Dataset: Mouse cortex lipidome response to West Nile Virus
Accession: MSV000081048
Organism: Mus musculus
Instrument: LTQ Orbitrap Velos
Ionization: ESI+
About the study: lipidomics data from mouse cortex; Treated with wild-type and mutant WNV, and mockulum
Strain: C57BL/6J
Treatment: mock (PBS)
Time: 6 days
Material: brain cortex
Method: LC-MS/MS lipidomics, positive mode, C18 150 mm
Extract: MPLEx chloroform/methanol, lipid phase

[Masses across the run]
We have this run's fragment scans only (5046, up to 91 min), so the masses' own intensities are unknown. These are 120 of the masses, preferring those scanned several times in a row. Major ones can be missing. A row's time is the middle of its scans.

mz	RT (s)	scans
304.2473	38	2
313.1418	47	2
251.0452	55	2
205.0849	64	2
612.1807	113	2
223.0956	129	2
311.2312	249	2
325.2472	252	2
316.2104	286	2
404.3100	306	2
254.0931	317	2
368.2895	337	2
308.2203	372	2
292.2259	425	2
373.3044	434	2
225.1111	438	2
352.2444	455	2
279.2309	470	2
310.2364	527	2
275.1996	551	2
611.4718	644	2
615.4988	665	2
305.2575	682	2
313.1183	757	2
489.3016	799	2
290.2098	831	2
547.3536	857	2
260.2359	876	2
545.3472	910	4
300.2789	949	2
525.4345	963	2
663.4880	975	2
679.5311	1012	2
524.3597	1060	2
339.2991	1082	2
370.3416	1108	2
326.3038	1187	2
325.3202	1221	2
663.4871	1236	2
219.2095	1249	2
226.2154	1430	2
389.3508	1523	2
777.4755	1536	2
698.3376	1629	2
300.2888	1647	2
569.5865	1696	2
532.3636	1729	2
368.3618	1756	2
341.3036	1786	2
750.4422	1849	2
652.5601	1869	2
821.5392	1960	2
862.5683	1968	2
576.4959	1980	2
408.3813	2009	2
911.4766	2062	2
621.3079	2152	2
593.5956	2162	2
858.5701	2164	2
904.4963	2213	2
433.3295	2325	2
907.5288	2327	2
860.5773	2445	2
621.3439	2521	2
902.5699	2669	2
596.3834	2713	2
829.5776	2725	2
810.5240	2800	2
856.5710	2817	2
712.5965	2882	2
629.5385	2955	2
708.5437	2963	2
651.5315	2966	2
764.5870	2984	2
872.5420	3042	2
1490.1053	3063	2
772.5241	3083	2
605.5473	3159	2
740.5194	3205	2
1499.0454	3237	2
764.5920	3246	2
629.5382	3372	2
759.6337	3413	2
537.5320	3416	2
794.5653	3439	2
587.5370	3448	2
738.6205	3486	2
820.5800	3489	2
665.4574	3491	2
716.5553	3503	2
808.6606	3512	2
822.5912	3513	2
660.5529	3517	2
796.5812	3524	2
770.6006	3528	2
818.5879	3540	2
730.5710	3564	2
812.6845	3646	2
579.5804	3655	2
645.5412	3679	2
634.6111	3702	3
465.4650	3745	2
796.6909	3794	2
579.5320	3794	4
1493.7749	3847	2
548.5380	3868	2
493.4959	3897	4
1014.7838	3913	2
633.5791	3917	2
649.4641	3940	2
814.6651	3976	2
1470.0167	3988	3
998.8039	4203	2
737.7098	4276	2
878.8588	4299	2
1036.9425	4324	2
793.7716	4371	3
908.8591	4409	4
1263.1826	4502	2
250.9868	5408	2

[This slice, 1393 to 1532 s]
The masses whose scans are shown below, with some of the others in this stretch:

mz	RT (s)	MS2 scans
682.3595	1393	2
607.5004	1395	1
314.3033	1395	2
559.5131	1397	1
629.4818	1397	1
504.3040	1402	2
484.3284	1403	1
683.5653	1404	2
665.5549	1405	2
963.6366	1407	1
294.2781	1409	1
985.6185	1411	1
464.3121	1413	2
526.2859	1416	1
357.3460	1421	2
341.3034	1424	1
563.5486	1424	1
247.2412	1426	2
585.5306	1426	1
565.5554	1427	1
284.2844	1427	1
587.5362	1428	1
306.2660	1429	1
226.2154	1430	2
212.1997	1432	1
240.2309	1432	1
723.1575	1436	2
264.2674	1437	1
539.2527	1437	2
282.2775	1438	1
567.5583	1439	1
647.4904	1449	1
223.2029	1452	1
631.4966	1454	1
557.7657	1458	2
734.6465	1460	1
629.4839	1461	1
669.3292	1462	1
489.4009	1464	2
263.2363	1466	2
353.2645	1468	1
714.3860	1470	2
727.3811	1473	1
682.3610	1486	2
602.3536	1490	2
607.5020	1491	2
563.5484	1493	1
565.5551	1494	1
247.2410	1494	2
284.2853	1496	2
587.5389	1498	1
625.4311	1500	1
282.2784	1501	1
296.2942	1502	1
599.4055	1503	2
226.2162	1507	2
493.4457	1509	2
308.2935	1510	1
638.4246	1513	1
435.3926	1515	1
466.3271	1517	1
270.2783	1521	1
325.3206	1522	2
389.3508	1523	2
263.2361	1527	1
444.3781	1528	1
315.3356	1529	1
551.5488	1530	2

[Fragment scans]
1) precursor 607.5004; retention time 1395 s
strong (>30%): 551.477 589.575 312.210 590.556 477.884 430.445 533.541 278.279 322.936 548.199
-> Tentative composition C36H67N2O5+. Another ion of the same compound would help confirm this.

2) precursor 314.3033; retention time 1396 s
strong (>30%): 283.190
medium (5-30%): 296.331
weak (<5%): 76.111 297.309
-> Tentative composition C19H40NO2+. Much of the strong signal is not assigned to this ion.

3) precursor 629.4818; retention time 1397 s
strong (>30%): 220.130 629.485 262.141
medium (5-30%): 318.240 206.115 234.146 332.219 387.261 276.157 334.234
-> Ion C36H66N2NaO5+, likely [M+Na]+ of C36H66N2O5; structure open.
Assigned peaks:
629.485 precursor
387.261 C21H36N2NaO3+
334.234 C18H33NNaO3+
332.219 C18H31NNaO3+
318.240 C18H33NNaO2+
276.157 C14H23NNaO3+
262.141 C13H21NNaO3+
234.146 C12H21NNaO2+
220.130 C11H19NNaO2+
206.115 C10H17NNaO2+

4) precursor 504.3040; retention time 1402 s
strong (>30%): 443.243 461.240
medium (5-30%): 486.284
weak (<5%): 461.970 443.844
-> Ion formula C23H48NNaO7P+; adduct and structure open. A better scan would help confirm this. Much of the strong signal is not assigned to this ion.

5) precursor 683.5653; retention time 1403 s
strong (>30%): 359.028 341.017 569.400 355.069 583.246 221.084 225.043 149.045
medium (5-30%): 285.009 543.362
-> Unassigned.

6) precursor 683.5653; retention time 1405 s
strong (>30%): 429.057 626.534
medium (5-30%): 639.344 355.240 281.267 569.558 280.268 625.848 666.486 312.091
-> Likely siloxane background ion. A better scan would help confirm this.

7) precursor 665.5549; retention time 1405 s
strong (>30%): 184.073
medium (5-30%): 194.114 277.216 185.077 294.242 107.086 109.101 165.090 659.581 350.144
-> Low-mass fragments fit 109.101 C8H13+, 107.086 C8H11+.

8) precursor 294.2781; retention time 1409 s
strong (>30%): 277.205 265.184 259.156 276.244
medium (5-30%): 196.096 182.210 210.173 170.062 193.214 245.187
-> Tentative composition C19H36NO+. A better scan would help confirm this. Much of the strong signal is not assigned to this ion.

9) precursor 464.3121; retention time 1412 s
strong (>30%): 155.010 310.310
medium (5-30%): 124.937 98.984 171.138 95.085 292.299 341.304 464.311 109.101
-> Ion C23H47NO6P+, likely [M+H]+ of C23H46NO6P; structure open. Class: Glycerophospholipids.
Assigned peaks:
464.311 precursor
341.304 C21H41O3+
310.310 C20H40NO+
292.299 C20H38N+
171.138 C10H19O2+
155.010 C3H8O5P+
109.101 C8H13+
98.984 H4O4P+
95.085 C7H11+

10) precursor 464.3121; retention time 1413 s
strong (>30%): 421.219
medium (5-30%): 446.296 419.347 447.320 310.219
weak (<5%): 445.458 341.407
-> Ion formula C23H47NO6P+; adduct and structure open. A better scan would help confirm this. Much of the strong signal is not assigned to this ion.

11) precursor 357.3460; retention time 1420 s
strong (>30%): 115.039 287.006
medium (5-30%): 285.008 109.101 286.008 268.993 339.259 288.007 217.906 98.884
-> Low-mass fragments fit 115.039 C5H7O3+, 109.101 C8H13+.

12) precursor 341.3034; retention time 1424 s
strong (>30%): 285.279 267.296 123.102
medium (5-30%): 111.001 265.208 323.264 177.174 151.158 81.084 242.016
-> Tentative composition C21H41O3+.

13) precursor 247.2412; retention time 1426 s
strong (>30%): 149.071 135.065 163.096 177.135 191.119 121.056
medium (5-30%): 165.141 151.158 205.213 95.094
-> Ion formula C18H31+; adduct and structure open. A better scan would help confirm this. Much of the strong signal is not assigned to this ion.

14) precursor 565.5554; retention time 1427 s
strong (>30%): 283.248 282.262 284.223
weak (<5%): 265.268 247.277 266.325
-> Tentative composition C36H71N2O2+. The selected precursor is its M+2 isotope peak.

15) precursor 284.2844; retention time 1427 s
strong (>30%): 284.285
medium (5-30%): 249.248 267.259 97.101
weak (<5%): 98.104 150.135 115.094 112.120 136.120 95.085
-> Mass differences fit NH3 to 267.259, H2O + NH3 to 249.248.

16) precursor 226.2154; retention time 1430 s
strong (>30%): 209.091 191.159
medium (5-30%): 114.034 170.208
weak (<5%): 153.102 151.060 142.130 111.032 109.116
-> Ion formula C14H28NO+; adduct and structure open. A better scan would help confirm this. Much of the strong signal is not assigned to this ion.

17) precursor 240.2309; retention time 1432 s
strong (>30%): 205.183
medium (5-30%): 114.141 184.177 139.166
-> Tentative composition C15H30NO+.

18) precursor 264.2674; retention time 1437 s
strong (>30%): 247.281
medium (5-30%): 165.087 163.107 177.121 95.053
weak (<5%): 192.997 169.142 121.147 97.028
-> Tentative composition C18H34N+. Another ion of the same compound would help confirm this. Much of the strong signal is not assigned to this ion.

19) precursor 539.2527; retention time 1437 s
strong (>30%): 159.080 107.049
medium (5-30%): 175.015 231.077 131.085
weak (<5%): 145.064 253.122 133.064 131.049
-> Low-mass fragments fit 131.085 C10H11+, 107.049 C7H7O+. Tentative formulas, best first: C31H40O6P+ 0.41.

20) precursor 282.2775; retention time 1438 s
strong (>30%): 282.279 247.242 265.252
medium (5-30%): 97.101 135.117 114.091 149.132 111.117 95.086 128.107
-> A weak lead: FA 18:1 amide, C18H35NO, [M+H]+.
Assigned peaks:
282.279 precursor
265.252 C18H33O+ (loss of NH3)
247.242 C18H31+ (loss of H2O + NH3)
149.132 C11H17+
135.117 C10H15+
128.107 C7H14NO+
114.091 C6H12NO+
111.117 C8H15+
97.101 C7H13+
95.086 C7H11+

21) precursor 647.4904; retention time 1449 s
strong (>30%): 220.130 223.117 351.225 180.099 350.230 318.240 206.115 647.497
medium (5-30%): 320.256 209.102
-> Tentative composition C36H68N2NaO6+.
Assigned peaks:
647.497 precursor
351.225 C17H32N2NaO4+
350.230 C18H33NNaO4+
320.256 C18H35NNaO2+
318.240 C18H33NNaO2+
223.117 C9H19O6+
220.130 C11H19NNaO2+
209.102 C8H17O6+
206.115 C10H17NNaO2+
180.099 C8H15NNaO2+

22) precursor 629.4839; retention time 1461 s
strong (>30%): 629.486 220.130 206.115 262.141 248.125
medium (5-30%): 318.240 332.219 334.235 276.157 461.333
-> Ion C36H66N2NaO5+, likely [M+Na]+ of C36H66N2O5; structure open.
Assigned peaks:
629.486 precursor
461.333 C25H46N2NaO4+
334.235 C18H33NNaO3+
332.219 C18H31NNaO3+
318.240 C18H33NNaO2+
276.157 C14H23NNaO3+
262.141 C13H21NNaO3+
248.125 C12H19NNaO3+
220.130 C11H19NNaO2+
206.115 C10H17NNaO2+

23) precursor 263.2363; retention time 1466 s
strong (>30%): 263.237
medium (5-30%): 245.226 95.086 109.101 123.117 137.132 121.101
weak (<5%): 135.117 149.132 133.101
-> Ion formula C18H31O+; adduct and structure open. Class: Fatty Acyls.
Assigned peaks:
263.237 precursor
245.226 C18H29+ (loss of H2O)
149.132 C11H17+
137.132 C10H17+
135.117 C10H15+
133.101 C10H13+
123.117 C9H15+
121.101 C9H13+
109.101 C8H13+
95.086 C7H11+

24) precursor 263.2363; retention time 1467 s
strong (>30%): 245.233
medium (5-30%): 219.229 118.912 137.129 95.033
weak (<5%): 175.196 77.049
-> Ion formula C18H31O+; adduct and structure open. A better scan would help confirm this. Much of the strong signal is not assigned to this ion.

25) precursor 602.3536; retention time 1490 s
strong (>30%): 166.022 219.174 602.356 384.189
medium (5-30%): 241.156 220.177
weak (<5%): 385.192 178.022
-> Likely Cn1c(=O)n(Cc2cc(C(C)(C)C)c(O)c(C(C)(C)C)c2)c(=O)n(Cc2cc(C(C)(C)C)c(O)c(C(C)(C)C)c2)c1=O (C34H49N3O5, [M+Na]+). Class: Benzene and substituted derivatives.
Assigned peaks:
602.356 precursor
384.189 C19H27N3NaO4+
241.156 C15H22NaO+
219.174 C15H23O+
166.022 C4H5N3NaO3+
Possible structures for C34H49N3O5 [M+Na]+ (probability):
Cn1c(=O)n(Cc2cc(C(C)(C)C)c(O)c(C(C)(C)C)c2)c(=O)n(Cc2cc(C(C)(C)C)c(O)c(C(C)(C)C)c2)c1=O: 0.77
not listed: 0.23

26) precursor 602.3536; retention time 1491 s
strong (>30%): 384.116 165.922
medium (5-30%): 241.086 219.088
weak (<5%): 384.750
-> Ion formula C34H49N3NaO5+; adduct and structure open. A better scan would help confirm this.

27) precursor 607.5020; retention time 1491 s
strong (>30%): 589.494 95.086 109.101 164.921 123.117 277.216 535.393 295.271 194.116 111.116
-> Tentative composition C36H67N2O5+.
Assigned peaks:
589.494 C36H65N2O4+ (loss of H2O)
277.216 C18H29O2+
123.117 C9H15+
111.116 C8H15+
109.101 C8H13+
95.086 C7H11+

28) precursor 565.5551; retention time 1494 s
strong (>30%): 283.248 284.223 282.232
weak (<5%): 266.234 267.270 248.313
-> Tentative composition C36H71N2O2+. The selected precursor is its M+2 isotope peak.

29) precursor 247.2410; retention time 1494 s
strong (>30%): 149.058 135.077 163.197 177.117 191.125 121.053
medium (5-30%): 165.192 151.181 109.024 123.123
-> Ion formula C18H31+; adduct and structure open. A better scan would help confirm this. Much of the strong signal is not assigned to this ion.

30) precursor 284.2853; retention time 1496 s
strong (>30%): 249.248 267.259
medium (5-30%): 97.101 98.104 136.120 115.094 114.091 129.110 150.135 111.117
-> Mass differences fit NH3 to 267.259, H2O + NH3 to 249.248.

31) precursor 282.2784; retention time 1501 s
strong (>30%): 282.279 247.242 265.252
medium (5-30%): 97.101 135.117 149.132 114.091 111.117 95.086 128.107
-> A weak lead: FA 18:1 amide, C18H35NO, [M+H]+.
Assigned peaks:
282.279 precursor
265.252 C18H33O+ (loss of NH3)
247.242 C18H31+ (loss of H2O + NH3)
149.132 C11H17+
135.117 C10H15+
128.107 C7H14NO+
114.091 C6H12NO+
111.117 C8H15+
97.101 C7H13+
95.086 C7H11+

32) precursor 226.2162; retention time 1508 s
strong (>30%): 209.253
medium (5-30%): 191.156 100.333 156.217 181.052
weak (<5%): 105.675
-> Ion formula C14H28NO+; adduct and structure open. A better scan would help confirm this. Much of the strong signal is not assigned to this ion.

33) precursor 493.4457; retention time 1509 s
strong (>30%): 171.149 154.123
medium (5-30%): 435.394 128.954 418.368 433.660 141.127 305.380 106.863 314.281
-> Low-mass fragments fit 171.149 C9H19N2O+, 154.123 C9H16NO+, 141.127 C9H17O+. Tentative formulas, best first: C29H57N4O2+ 0.18.

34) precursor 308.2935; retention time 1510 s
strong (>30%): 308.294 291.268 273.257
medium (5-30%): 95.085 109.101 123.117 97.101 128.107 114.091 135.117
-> Probably FA 20:2 amide, C20H37NO, as [M+H]+.
Assigned peaks:
308.294 precursor
291.268 C20H35O+ (loss of NH3)
273.257 C20H33+ (loss of H2O + NH3)
135.117 C10H15+
128.107 C7H14NO+
123.117 C9H15+
114.091 C6H12NO+
109.101 C8H13+
97.101 C7H13+
95.085 C7H11+

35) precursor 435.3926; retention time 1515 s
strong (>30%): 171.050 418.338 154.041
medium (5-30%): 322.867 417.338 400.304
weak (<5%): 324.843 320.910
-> Ion formula C27H51N2O2+; adduct and structure open. A better scan would help confirm this. Much of the strong signal is not assigned to this ion.

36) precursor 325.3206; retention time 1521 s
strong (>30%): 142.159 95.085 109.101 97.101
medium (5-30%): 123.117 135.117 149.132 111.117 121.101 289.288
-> Tentative composition C20H41N2O+. A better scan would help confirm this.
Assigned peaks:
149.132 C11H17+
142.159 C9H20N+
135.117 C10H15+
123.117 C9H15+
121.101 C9H13+
111.117 C8H15+
109.101 C8H13+
97.101 C7H13+
95.085 C7H11+

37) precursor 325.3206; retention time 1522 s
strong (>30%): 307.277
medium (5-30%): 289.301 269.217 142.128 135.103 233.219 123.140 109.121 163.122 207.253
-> Tentative composition C20H41N2O+. A better scan would help confirm this. Much of the strong signal is not assigned to this ion.

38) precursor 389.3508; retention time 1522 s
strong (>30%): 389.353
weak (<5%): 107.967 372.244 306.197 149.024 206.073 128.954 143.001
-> Tentative composition C25H45N2O+.

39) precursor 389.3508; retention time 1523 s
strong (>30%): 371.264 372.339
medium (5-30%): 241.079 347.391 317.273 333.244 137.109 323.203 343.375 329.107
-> Tentative composition C25H45N2O+.

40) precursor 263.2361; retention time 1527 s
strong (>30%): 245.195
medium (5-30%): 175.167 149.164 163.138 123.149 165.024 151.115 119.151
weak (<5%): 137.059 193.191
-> Ion formula C18H31O+; adduct and structure open. A better scan would help confirm this. Much of the strong signal is not assigned to this ion.

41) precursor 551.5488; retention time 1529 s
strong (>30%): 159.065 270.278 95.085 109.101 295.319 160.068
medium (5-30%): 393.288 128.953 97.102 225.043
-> Low-mass fragments fit 109.101 C8H13+, 97.102 C7H13+, 95.085 C7H11+.

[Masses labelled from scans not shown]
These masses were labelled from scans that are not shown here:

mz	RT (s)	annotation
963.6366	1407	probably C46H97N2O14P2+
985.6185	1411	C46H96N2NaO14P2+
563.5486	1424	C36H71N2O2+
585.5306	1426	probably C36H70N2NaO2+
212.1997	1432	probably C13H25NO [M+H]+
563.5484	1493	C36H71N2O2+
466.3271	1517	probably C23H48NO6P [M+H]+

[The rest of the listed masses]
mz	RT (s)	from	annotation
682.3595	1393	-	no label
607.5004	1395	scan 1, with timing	probably [M+H]+ of the molecule that gives 629.4818 (C36H66N2O5)
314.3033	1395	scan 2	tentatively C19H40NO2+ (the spectrum may be mixed)
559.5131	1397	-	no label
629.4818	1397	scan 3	probably C36H66N2O5 [M+Na]+
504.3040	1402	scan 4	probably C23H48NNaO7P+ (the spectrum may be mixed)
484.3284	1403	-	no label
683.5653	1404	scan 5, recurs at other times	no label (perhaps background, or a peak's tail)
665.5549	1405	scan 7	no label
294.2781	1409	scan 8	tentatively C19H36NO+ (the spectrum may be mixed)
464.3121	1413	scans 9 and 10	probably C23H46NO6P [M+H]+
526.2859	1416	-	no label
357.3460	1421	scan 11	no label
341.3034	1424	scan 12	tentatively C21H41O3+
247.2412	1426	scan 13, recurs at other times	probably C18H31+ (the spectrum may be mixed) (perhaps background, or a peak's tail)
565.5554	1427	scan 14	perhaps an isotope peak of C36H71N2O2+
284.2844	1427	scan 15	no label
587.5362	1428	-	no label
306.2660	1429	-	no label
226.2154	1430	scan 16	probably C14H28NO+ (the spectrum may be mixed)
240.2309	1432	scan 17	tentatively C15H30NO+
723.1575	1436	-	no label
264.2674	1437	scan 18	tentatively C18H34N+ (the spectrum may be mixed)
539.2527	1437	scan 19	no label
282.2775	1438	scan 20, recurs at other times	tentatively FA 18:1 amide, C18H35NO [M+H]+, usually a lab contaminant (perhaps background, or a peak's tail)
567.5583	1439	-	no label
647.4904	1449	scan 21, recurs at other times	tentatively C36H68N2NaO6+ (perhaps background, or a peak's tail)
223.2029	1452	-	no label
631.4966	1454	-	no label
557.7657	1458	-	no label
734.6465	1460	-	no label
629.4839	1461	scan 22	probably C36H66N2O5 [M+Na]+
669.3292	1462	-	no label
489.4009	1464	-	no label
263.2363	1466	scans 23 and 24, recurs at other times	C18H31O+ (perhaps background, or a peak's tail)
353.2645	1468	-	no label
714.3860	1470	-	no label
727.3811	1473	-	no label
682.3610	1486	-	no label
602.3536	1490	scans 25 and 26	likely Cn1c(=O)n(Cc2cc(C(C)(C)C)c(O)c(C(C)(C)C)c2)c(=O)n(Cc2cc(C(C)(C)C)c(O)c(C(C)(C)C)c2)c1=O, C34H49N3O5 [M+Na]+, usually a lab contaminant
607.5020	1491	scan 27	tentatively C36H67N2O5+
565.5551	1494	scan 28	perhaps an isotope peak of C36H71N2O2+
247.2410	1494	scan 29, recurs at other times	probably C18H31+ (the spectrum may be mixed) (perhaps background, or a peak's tail)
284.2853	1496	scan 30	no label
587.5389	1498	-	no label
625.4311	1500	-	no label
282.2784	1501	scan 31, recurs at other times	tentatively FA 18:1 amide, C18H35NO [M+H]+, usually a lab contaminant (perhaps background, or a peak's tail)
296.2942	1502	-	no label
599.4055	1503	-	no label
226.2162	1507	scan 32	probably C14H28NO+ (the spectrum may be mixed)
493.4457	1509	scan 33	no label
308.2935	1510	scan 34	likely FA 20:2 amide, C20H37NO [M+H]+
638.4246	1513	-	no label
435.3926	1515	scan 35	probably C27H51N2O2+ (the spectrum may be mixed)
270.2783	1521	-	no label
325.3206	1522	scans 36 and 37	tentatively C20H41N2O+
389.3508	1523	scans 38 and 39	tentatively C25H45N2O+
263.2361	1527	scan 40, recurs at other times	probably C18H31O+ (the spectrum may be mixed) (perhaps background, or a peak's tail)
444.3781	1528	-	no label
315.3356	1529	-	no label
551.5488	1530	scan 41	no label

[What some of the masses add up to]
- At 1397 s, 2 masses probably come from one molecule, C36H66N2O5: 629.4818 [M+Na]+ and 607.5004 [M+H]+.